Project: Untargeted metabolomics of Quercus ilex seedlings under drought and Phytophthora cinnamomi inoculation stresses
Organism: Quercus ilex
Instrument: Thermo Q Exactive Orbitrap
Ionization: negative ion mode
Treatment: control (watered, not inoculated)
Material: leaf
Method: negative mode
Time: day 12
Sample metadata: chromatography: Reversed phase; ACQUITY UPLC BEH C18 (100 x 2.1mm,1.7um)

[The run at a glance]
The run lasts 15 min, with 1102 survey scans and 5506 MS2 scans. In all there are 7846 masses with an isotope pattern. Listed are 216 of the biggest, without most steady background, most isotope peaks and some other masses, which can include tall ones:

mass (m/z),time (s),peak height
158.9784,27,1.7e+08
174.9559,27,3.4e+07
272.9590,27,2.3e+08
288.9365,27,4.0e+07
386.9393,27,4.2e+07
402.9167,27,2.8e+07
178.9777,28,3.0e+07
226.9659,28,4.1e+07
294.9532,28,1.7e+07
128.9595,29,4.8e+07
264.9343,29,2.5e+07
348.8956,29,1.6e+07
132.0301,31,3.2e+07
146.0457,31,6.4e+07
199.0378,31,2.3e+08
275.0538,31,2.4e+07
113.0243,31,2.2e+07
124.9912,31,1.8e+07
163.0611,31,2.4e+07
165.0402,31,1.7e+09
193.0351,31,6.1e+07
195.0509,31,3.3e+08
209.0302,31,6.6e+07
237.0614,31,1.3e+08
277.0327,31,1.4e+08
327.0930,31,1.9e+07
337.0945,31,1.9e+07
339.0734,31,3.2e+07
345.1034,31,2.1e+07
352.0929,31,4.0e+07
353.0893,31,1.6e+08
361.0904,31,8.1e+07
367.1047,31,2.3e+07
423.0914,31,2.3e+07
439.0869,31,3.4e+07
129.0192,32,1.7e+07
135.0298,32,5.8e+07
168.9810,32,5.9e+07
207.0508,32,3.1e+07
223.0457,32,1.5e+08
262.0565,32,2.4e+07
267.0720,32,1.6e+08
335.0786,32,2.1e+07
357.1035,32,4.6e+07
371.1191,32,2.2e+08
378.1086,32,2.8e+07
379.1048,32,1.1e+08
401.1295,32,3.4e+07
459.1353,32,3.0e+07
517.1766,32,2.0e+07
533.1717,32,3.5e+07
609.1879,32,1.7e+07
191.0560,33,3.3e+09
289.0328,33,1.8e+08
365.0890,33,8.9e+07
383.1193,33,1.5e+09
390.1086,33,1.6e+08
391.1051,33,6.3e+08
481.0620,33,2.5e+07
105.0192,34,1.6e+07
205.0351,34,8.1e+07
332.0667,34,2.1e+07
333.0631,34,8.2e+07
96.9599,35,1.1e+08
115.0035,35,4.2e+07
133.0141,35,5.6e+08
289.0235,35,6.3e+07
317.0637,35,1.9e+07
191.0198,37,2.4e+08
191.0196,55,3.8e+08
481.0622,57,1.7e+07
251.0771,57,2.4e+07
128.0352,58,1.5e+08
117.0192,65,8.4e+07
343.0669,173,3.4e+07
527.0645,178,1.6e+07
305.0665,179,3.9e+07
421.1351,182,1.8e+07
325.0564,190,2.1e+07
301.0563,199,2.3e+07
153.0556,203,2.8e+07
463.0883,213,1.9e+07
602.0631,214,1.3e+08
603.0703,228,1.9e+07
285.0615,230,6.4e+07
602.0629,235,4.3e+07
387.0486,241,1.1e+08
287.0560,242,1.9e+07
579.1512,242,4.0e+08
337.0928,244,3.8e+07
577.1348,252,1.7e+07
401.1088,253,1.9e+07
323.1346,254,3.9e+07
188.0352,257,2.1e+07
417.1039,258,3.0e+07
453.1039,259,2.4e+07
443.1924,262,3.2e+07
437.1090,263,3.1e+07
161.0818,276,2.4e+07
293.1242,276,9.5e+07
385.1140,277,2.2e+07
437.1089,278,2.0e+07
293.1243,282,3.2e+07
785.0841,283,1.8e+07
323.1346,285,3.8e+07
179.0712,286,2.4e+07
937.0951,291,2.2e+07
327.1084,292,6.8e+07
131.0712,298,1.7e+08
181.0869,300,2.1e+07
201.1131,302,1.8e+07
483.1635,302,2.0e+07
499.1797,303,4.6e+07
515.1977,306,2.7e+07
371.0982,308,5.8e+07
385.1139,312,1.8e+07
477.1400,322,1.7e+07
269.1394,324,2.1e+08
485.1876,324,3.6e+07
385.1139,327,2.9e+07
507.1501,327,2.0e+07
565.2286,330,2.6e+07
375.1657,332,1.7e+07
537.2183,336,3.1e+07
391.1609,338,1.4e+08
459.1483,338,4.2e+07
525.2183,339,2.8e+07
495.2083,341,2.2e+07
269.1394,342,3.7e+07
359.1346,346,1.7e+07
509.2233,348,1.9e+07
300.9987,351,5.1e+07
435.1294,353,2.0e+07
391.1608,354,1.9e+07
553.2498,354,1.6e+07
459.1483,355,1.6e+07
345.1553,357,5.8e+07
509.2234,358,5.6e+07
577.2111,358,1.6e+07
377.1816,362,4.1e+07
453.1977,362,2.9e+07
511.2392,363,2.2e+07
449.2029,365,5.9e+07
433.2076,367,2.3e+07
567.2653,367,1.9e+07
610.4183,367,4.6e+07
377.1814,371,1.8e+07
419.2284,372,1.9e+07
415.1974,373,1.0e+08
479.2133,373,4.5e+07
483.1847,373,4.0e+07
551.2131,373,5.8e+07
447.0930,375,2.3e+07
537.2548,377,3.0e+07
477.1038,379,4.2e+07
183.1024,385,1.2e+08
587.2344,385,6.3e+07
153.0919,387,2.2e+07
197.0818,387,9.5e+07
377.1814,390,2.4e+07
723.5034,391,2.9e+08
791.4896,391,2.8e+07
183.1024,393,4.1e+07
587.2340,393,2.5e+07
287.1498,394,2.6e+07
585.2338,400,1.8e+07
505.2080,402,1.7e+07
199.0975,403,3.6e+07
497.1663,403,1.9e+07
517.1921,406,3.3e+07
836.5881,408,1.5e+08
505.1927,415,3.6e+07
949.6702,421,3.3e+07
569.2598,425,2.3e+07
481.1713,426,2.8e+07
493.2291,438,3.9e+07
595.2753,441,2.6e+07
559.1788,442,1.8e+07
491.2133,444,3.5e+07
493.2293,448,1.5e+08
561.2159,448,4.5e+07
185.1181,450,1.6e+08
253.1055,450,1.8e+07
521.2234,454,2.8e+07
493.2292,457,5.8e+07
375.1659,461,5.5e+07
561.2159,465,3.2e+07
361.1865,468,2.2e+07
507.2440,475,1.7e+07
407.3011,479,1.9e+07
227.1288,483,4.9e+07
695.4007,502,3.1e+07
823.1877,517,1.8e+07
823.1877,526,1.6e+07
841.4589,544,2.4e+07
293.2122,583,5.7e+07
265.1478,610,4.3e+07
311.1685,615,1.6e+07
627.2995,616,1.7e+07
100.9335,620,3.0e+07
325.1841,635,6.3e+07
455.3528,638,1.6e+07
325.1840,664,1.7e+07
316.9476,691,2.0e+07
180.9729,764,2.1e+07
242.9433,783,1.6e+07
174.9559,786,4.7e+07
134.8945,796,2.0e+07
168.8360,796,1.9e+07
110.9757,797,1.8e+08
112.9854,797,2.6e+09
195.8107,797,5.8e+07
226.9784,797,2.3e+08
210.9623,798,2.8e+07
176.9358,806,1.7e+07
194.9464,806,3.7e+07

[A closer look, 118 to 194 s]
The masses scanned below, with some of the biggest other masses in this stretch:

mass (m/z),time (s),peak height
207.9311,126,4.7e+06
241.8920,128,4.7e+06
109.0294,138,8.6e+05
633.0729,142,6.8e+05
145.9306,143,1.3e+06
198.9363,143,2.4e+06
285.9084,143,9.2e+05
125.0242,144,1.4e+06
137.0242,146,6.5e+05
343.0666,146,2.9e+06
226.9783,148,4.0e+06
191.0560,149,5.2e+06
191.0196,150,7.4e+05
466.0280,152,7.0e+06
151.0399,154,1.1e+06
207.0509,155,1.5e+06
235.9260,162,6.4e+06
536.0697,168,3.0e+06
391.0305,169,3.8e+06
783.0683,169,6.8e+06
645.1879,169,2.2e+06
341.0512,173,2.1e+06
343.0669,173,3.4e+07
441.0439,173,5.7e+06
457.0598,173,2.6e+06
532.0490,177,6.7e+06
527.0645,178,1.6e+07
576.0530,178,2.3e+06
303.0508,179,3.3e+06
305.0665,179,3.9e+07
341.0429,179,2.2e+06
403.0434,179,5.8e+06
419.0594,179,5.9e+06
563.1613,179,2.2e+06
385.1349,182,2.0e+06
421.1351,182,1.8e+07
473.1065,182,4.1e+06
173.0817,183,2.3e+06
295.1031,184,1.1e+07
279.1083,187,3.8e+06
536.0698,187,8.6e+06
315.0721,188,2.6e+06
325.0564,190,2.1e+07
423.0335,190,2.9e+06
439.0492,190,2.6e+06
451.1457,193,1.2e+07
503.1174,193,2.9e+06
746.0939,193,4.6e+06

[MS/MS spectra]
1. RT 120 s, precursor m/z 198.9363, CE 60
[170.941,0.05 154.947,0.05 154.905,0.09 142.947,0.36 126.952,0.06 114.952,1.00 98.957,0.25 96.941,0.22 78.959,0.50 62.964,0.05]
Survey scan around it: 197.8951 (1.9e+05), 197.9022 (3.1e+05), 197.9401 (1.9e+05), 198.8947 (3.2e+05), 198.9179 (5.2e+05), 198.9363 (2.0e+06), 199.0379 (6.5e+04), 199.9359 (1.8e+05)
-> Reads as inorganic or metal-containing ion. (p = 0.80)

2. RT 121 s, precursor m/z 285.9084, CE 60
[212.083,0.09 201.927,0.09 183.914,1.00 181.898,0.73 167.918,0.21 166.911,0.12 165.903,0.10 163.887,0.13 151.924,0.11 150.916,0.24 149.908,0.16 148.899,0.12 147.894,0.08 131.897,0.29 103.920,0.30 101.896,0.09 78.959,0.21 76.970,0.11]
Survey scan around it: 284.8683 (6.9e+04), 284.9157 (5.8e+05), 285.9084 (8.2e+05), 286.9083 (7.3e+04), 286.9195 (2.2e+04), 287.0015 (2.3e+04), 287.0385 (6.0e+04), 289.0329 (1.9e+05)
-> Reads as inorganic or metal-containing ion. (p = 0.80)

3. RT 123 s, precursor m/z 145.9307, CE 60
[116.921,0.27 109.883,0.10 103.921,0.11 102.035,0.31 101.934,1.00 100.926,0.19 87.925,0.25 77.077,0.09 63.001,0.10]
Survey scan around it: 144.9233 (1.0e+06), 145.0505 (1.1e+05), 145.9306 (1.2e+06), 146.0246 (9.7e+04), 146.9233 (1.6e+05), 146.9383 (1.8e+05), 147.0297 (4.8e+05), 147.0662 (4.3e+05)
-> Reads as inorganic or metal-containing ion. (p = 0.80)

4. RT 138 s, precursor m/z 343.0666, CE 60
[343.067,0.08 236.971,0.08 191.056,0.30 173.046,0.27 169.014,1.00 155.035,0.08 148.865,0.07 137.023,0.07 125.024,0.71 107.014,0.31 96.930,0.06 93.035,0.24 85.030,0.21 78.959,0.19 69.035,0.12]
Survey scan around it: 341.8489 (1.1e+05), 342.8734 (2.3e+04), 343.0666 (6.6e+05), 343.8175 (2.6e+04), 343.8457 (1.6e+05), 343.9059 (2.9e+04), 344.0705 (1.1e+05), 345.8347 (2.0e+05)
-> Composition C14H15O10-; not identified further. (p = 1.00). Likely class: Organooxygen compounds.
Fragment ions: 343.067 precursor; 191.056 C7H11O6-; 173.046 C7H9O5-; 169.014 C7H5O5-; 155.035 C7H7O4-; 125.024 C6H5O3-; 93.035 C6H5O-; 85.030 C4H5O2-; 69.035 C4H5O-

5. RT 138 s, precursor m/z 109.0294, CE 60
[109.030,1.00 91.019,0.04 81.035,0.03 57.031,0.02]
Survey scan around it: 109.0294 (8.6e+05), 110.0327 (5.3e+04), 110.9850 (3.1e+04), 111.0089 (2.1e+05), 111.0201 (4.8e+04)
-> Likely formula C6H6O2 ([M-H]-, ion C6H5O2-). (p = 0.94).
Fragment ions: 109.030 precursor; 81.035 C5H5O-
Chance of each structure for C6H6O2 [M-H]-: 36% Hydroquinone, Oc1ccc(O)cc1; 4% Catechol, Oc1ccccc1O; 60% other

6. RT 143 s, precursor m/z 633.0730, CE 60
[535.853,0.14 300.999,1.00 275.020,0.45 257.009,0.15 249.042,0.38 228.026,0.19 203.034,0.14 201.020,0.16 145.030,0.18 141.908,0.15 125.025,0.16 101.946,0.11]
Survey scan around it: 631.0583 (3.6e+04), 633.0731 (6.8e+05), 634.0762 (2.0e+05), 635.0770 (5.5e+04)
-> Likely formula C27H22O18 ([M-H]-, ion C27H21O18-). (p = 1.00). Likely class: Tannins.
Fragment ions: 275.020 C13H7O7-; 203.034 C11H7O4-; 145.030 C9H5O2-; 125.025 C6H5O3-

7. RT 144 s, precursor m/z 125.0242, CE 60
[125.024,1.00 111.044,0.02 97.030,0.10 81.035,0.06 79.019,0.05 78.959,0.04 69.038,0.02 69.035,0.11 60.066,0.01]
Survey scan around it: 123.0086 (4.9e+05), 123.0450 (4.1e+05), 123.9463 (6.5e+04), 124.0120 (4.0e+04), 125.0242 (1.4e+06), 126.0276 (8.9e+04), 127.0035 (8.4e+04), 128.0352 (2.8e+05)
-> Composition C6H5O3-; not identified further. (p = 1.00).
Fragment ions: 125.024 precursor; 97.030 C5H5O2-; 81.035 C5H5O-; 79.019 C5H3O-; 69.035 C4H5O-

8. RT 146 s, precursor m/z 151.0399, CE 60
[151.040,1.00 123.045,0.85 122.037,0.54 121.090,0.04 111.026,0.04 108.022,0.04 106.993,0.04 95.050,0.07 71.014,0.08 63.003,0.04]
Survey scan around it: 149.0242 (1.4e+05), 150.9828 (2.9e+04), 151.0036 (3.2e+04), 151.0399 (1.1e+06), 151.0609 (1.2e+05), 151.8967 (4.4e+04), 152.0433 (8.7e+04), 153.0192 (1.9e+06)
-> Composition C8H7O3-; not identified further. (p = 1.00).
Fragment ions: 151.040 precursor; 123.045 C7H7O2-; 122.037 C7H6O2-•; 95.050 C6H7O-; 71.014 C3H3O2-

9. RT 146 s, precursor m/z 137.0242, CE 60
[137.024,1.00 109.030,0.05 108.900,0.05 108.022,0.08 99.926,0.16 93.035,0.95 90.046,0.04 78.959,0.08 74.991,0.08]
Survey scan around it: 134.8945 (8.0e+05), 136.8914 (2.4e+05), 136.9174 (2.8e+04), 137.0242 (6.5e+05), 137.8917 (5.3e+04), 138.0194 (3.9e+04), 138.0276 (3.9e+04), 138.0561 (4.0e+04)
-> Composition C7H5O3-; not identified further. (p = 1.00). Likely class: Benzene and substituted derivatives.
Fragment ions: 137.024 precursor; 109.030 C6H5O2-; 93.035 C6H5O-

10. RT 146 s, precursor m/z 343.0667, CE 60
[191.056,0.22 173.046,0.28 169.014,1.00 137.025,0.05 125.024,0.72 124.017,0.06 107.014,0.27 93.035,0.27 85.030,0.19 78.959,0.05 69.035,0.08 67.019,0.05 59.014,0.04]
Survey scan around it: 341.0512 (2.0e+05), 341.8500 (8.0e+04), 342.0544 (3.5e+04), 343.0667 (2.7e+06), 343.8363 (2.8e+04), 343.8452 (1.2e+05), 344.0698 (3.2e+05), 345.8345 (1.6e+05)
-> Composition C14H15O10-; not identified further. (p = 1.00). Likely class: Organooxygen compounds.
Fragment ions: 191.056 C7H11O6-; 173.046 C7H9O5-; 169.014 C7H5O5-; 137.025 C7H5O3-; 125.024 C6H5O3-; 93.035 C6H5O-; 85.030 C4H5O2-; 69.035 C4H5O-; 67.019 C4H3O-; 59.014 C2H3O2-

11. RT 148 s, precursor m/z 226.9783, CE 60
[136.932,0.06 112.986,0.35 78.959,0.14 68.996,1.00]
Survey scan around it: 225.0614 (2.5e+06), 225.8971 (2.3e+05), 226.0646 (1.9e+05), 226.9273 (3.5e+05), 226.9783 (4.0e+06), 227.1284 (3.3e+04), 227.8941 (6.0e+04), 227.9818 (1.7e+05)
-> Composition C4HF6O4-; not identified further. (p = 0.98). Likely class: Carboxylic acids and derivatives.
Fragment ions: 112.986 C2F3O2-; 68.996 CF3-

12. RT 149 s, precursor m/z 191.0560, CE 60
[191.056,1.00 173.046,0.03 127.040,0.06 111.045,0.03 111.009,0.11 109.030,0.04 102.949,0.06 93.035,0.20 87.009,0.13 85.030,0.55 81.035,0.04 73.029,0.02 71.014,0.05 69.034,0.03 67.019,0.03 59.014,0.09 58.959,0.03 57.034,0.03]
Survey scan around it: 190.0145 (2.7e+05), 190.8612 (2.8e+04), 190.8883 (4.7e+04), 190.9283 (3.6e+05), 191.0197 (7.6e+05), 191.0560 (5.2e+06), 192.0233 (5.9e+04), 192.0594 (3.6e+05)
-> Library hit: Quinic acid; C7H12O6; [M-H]-; O=C(O)C1(O)CC(O)C(O)C(O)C1.
Fragment ions: 191.056 precursor; 173.046 C7H9O5-; 127.040 C6H7O3-; 111.045 C6H7O2-; 109.030 C6H5O2-; 93.035 C6H5O-; 87.009 C3H3O3-; 85.030 C4H5O2-; 81.035 C5H5O-; 73.029 C3H5O2-; 71.014 C3H3O2-; 69.034 C4H5O-; 67.019 C4H3O-; 59.014 C2H3O2- acetate or sugar cross-ring ion; 57.034 C3H5O-

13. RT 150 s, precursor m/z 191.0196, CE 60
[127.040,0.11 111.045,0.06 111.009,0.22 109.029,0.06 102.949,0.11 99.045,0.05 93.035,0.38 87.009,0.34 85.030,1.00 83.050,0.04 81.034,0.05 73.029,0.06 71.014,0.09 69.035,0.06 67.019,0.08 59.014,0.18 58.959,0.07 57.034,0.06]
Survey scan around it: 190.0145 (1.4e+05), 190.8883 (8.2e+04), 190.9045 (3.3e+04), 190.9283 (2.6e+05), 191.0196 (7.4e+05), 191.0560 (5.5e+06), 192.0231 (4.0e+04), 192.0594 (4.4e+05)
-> C6H8O7, seen as [M-H]-; assigned to Citric acid, O=C(O)CC(O)(CC(=O)O)C(=O)O. (p = 0.92). Likely class: Carboxylic acids and derivatives.
Fragment ions: 111.009 C5H3O3-; 87.009 C3H3O3-; 85.030 C4H5O2-; 73.029 C3H5O2-; 71.014 C3H3O2-; 69.035 C4H5O-; 67.019 C4H3O-; 59.014 C2H3O2- acetate or sugar cross-ring ion; 57.034 C3H5O-
Chance of each structure for C6H8O7 [M-H]-: 92% Citric acid, O=C(O)CC(O)(CC(=O)O)C(=O)O; 8% other

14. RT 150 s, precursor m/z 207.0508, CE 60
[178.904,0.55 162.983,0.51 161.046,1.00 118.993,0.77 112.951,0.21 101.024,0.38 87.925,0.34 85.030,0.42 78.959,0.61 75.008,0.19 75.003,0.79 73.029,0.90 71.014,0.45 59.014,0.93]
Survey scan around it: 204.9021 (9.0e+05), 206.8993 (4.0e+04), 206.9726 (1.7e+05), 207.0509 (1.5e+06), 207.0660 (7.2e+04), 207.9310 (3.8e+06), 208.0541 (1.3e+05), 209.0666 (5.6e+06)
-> Composition C7H11O7-; not identified further. (p = 1.00).
Fragment ions: 161.046 C6H9O5-; 101.024 C4H5O3-; 85.030 C4H5O2-; 75.008 C2H3O3-; 73.029 C3H5O2-; 71.014 C3H3O2-; 59.014 C2H3O2-

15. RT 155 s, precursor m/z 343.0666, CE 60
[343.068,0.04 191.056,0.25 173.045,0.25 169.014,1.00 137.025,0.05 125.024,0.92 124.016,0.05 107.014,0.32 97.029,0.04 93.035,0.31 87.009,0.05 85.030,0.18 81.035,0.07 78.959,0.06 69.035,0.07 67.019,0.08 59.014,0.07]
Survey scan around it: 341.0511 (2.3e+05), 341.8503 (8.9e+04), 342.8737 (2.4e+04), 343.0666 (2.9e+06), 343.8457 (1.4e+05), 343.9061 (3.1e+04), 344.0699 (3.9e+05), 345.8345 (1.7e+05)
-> Composition C14H15O10-; not identified further. (p = 1.00). Likely class: Organooxygen compounds.
Fragment ions: 343.068 precursor; 191.056 C7H11O6-; 173.045 C7H9O5-; 169.014 C7H5O5-; 137.025 C7H5O3-; 125.024 C6H5O3-; 97.029 C5H5O2-; 93.035 C6H5O-; 87.009 C3H3O3-; 85.030 C4H5O2-; 81.035 C5H5O-; 69.035 C4H5O-; 67.019 C4H3O-; 59.014 C2H3O2-

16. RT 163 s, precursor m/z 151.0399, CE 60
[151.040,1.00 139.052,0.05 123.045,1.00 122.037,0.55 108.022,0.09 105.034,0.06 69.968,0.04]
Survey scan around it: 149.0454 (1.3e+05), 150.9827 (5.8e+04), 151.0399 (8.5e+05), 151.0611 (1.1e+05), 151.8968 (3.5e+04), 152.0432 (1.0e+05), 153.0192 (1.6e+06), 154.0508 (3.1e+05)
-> Composition C8H7O3-; not identified further. (p = 1.00).
Fragment ions: 151.040 precursor; 123.045 C7H7O2-; 122.037 C7H6O2-•; 105.034 C7H5O-

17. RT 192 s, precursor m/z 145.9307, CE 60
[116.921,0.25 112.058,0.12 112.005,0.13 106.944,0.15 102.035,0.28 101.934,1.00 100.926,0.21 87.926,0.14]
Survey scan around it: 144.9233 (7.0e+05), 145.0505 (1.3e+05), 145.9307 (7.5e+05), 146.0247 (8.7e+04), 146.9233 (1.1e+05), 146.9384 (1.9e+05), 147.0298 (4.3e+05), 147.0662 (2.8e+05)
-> Reads as inorganic or metal-containing ion. (p = 0.80)

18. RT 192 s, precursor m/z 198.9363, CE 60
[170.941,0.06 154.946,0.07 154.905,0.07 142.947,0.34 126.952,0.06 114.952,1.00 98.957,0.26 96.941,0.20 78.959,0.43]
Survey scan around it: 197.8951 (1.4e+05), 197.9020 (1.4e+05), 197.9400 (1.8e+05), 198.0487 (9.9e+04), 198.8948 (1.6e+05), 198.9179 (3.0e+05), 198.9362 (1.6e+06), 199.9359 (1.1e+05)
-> Reads as inorganic or metal-containing ion. (p = 0.80)

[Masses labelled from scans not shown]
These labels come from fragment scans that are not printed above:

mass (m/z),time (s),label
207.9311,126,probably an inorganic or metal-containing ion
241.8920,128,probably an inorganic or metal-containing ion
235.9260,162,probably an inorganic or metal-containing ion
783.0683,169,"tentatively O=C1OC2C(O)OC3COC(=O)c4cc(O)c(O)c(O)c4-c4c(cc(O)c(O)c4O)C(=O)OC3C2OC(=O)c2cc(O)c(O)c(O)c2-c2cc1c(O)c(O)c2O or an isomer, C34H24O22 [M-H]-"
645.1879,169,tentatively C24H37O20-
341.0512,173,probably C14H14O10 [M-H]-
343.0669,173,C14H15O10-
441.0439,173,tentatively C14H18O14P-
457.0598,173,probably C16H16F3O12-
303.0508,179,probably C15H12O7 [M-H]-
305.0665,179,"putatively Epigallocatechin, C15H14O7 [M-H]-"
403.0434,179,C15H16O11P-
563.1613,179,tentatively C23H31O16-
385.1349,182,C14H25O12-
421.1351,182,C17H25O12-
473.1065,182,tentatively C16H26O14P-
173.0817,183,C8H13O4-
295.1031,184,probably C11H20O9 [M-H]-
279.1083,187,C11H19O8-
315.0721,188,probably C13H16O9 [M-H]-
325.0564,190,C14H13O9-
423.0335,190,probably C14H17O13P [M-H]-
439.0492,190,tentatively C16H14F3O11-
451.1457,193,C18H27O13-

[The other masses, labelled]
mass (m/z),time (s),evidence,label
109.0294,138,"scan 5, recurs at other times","probably C6H6O2 [M-H]- (perhaps background, or a peak's tail)"
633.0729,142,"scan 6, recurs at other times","probably C27H22O18 [M-H]- (perhaps background, or a peak's tail)"
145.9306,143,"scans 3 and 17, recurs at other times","probably an inorganic or metal-containing ion (perhaps background, or a peak's tail)"
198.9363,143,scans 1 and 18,probably an inorganic or metal-containing ion
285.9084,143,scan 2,probably an inorganic or metal-containing ion
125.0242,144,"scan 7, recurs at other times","C6H5O3- (perhaps background, or a peak's tail)"
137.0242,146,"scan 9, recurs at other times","C7H5O3- (perhaps background, or a peak's tail)"
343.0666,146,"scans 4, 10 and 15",C14H15O10-
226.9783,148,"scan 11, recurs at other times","C4HF6O4- (perhaps background, or a peak's tail)"
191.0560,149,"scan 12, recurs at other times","putatively Quinic acid, C7H12O6 [M-H]- (perhaps background, or a peak's tail)"
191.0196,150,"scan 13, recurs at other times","Citric acid, C6H8O7 [M-H]- (perhaps background, or a peak's tail)"
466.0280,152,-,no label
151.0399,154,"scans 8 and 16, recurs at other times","C8H7O3- (perhaps background, or a peak's tail)"
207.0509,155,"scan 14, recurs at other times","C7H11O7- (perhaps background, or a peak's tail)"
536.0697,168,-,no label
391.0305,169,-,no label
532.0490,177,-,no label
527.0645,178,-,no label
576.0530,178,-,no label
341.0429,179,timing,probably [M+Cl]- of the molecule that gives 305.0665 (putatively Epigallocatechin)
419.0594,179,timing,probably [M+CF3COO]- of the molecule that gives 305.0665 (putatively Epigallocatechin)
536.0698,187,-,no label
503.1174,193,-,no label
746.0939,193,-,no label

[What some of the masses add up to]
- At 179 s, 3 masses probably come from one molecule, putatively Epigallocatechin (C15H14O7): 305.0665 [M-H]-, 341.0429 [M+Cl]- and 419.0594 [M+CF3COO]-.